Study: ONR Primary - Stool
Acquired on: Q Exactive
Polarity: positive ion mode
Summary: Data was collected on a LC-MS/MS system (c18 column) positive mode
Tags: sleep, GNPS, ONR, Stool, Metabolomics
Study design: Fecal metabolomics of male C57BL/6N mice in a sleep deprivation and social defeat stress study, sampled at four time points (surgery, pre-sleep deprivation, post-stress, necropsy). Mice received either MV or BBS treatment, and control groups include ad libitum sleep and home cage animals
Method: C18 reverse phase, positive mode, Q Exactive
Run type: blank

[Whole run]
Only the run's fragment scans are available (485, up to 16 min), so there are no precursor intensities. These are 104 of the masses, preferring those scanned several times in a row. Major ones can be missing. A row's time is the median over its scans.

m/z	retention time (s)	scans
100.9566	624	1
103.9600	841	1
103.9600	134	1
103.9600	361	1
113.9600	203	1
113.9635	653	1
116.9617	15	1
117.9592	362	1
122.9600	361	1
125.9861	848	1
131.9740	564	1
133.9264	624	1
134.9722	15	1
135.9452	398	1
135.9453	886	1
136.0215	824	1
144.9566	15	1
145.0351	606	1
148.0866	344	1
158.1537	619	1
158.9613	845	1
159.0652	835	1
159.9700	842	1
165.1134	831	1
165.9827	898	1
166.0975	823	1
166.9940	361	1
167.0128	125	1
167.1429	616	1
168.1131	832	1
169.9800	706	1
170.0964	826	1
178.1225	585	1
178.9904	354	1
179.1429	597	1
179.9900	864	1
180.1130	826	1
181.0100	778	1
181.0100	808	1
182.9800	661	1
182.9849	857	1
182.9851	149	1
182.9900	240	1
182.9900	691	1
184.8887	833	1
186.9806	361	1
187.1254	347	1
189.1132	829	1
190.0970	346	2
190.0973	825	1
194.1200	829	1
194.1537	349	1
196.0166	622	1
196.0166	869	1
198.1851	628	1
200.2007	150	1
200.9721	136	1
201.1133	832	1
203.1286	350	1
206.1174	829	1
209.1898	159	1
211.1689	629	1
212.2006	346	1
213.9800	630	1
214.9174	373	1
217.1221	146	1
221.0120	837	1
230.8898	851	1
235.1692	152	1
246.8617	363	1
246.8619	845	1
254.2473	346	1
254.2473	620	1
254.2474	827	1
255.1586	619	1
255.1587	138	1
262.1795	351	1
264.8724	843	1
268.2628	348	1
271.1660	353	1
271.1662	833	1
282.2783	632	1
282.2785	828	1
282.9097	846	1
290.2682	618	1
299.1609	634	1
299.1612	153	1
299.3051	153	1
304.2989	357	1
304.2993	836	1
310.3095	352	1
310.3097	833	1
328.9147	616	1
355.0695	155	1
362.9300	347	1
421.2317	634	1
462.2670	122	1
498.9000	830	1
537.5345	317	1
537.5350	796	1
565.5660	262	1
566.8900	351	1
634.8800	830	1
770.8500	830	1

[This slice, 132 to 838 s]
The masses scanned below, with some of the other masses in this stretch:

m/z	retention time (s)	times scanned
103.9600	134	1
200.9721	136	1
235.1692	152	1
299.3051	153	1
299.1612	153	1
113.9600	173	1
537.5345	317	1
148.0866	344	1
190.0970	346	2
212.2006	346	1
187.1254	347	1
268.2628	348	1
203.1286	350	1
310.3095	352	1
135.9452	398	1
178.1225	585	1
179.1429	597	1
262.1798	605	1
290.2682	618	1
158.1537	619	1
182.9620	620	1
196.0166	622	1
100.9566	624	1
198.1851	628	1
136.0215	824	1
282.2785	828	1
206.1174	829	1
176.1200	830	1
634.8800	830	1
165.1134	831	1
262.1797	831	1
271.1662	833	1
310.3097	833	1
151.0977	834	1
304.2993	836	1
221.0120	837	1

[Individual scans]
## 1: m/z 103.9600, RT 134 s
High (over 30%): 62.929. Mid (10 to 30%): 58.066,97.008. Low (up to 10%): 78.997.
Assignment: Likely inorganic or metal-containing ion. Confidence 0.80.

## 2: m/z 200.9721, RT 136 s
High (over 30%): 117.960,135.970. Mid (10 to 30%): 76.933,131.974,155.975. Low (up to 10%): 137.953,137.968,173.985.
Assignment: Likely inorganic or metal-containing ion. Confidence 0.80.

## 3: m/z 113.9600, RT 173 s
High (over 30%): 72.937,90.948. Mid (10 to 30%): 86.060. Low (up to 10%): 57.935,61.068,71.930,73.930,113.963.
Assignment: Likely inorganic or metal-containing ion. Confidence 0.80.

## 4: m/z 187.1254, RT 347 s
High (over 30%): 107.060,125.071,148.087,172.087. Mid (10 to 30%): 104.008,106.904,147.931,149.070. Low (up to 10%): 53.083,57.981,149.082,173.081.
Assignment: Unknown.

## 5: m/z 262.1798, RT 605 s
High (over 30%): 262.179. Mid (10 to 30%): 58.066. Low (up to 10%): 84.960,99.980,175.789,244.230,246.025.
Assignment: The ion is C16H24NO2+.

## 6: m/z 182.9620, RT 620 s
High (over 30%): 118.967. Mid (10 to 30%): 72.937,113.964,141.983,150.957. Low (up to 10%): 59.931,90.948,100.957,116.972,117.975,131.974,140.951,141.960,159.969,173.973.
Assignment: Likely inorganic or metal-containing ion. Confidence 0.80.

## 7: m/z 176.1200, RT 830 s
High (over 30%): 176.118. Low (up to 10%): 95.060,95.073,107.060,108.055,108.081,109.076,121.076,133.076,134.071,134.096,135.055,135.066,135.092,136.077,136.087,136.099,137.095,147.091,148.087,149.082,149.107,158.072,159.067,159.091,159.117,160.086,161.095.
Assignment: The ion is C10H14N3+. Confidence 0.92.
Annotated peaks:
  95.060: C5H7N2+ loss of C5H7N
  107.060: C6H7N2+ loss of C4H7N
  108.055: C5H6N3+ loss of C5H8
  108.081: C7H10N+ loss of C3H4N2
  109.076: C6H9N2+ loss of C4H5N
  121.076: C7H9N2+ loss of C3H5N
  133.076: C8H9N2+ loss of C2H5N
  134.071: C7H8N3+ loss of C3H6
  134.096: C9H12N+ loss of CH2N2
  135.092: C8H11N2+ loss of C2H3N
  136.087: C7H10N3+ loss of C3H4
  136.099: C8H12N2+•
  137.095: C7H11N3+•
  147.091: C9H11N2+ loss of CH3N
  148.087: C8H10N3+ loss of C2H4
  149.107: C9H13N2+ loss of HCN
  159.091: C10H11N2+ loss of NH3
  160.086: C9H10N3+ loss of CH4
  161.095: C9H11N3+•
  176.118: C10H14N3+ precursor

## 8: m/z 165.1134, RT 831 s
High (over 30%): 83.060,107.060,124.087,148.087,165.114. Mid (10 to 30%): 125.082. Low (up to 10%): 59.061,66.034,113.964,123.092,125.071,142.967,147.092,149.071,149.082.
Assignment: The ion is C8H13N4+. Confidence 1.00.
Annotated peaks:
  66.034: C4H4N+ loss of C4H9N3
  83.060: C4H7N2+ loss of C4H6N2
  107.060: C6H7N2+ loss of C2H6N2
  123.092: C7H11N2+ loss of CH2N2
  124.087: C6H10N3+ loss of C2H3N
  125.082: C5H9N4+ loss of C3H4
  148.087: C8H10N3+ loss of NH3
  149.082: C7H9N4+ loss of CH4
  165.114: C8H13N4+ precursor

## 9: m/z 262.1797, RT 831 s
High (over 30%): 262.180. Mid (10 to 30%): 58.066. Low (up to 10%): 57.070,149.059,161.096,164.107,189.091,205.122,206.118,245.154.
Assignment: The ion is C16H24NO2+. Confidence 1.00.
Annotated peaks:
  57.070: C4H9+
  58.066: C3H8N+
  149.059: C9H9O2+
  161.096: C11H13O+
  164.107: C10H14NO+ loss of C6H10O
  189.091: C12H13O2+ loss of C4H11N
  205.122: C13H17O2+ loss of C3H7N
  206.118: C12H16NO2+ loss of C4H8
  245.154: C16H21O2+ loss of NH3
  262.180: C16H24NO2+ precursor

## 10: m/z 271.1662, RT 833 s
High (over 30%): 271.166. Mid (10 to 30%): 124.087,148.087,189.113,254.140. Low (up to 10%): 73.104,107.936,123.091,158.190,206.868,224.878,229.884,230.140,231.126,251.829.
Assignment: The ion is C14H19N6+. This ion alone may not settle the call. Confidence 0.98.
Annotated peaks:
  123.091: C7H11N2+
  124.087: C6H10N3+
  148.087: C8H10N3+
  189.113: C10H13N4+ loss of C4H6N2
  230.140: C12H16N5+ loss of C2H3N
  254.140: C14H16N5+ loss of NH3
  271.166: C14H19N6+ precursor

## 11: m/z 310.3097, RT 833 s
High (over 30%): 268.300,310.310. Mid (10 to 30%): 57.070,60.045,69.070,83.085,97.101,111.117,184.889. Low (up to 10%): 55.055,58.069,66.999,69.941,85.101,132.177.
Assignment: The ion is C20H40NO+. Confidence 1.00.
Annotated peaks:
  55.055: C4H7+
  57.070: C4H9+
  60.045: C2H6NO+
  69.070: C5H9+
  83.085: C6H11+
  85.101: C6H13+
  97.101: C7H13+
  111.117: C8H15+
  268.300: C18H38N+ loss of C2H2O
  310.310: C20H40NO+ precursor

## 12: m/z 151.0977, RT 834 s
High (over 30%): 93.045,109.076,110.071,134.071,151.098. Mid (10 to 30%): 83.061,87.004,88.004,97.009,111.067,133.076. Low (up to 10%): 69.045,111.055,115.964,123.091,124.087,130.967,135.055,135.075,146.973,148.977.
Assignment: The ion is C7H11N4+. Confidence 0.99.
Annotated peaks:
  69.045: C3H5N2+ loss of C4H6N2
  83.061: C4H7N2+ loss of C3H4N2
  93.045: C5H5N2+ loss of C2H6N2
  109.076: C6H9N2+ loss of CH2N2
  110.071: C5H8N3+ loss of C2H3N
  111.067: C4H7N4+ loss of C3H4
  124.087: C6H10N3+ loss of HCN
  134.071: C7H8N3+ loss of NH3
  151.098: C7H11N4+ precursor

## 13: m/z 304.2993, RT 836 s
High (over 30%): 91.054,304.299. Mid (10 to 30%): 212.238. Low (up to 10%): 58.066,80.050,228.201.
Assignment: The ion is C21H38N+. Confidence 1.00.
Annotated peaks:
  58.066: C3H8N+
  80.050: C5H6N+
  91.054: C7H7+
  212.238: C14H30N+ loss of C7H8
  304.299: C21H38N+ precursor

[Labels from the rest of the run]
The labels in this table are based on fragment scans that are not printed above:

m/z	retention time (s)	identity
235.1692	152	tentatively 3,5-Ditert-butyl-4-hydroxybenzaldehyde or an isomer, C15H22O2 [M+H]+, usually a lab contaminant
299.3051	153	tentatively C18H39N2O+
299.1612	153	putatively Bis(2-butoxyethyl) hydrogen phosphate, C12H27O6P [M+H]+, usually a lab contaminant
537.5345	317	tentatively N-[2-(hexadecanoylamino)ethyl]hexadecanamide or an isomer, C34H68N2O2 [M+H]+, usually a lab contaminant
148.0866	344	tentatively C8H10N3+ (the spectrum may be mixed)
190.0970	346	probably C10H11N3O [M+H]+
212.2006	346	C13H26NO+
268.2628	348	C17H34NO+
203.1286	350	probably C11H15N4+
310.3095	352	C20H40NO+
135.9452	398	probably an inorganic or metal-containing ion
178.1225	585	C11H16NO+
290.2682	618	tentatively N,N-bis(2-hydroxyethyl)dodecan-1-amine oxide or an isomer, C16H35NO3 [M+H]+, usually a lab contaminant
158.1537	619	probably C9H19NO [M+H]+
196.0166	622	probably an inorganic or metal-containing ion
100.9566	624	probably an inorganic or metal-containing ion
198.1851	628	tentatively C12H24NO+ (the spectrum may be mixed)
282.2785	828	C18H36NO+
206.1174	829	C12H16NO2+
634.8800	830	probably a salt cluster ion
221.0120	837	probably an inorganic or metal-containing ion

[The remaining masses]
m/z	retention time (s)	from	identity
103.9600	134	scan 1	probably an inorganic or metal-containing ion
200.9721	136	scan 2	probably an inorganic or metal-containing ion
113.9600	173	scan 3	probably an inorganic or metal-containing ion
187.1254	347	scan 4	unknown
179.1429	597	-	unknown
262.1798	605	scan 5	probably C16H24NO2+
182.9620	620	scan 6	probably an inorganic or metal-containing ion
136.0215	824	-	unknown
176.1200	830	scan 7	C10H14N3+
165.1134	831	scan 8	C8H13N4+
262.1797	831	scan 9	C16H24NO2+
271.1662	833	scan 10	probably C14H19N6+
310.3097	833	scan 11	C20H40NO+
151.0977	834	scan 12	C7H11N4+
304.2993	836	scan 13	C21H38N+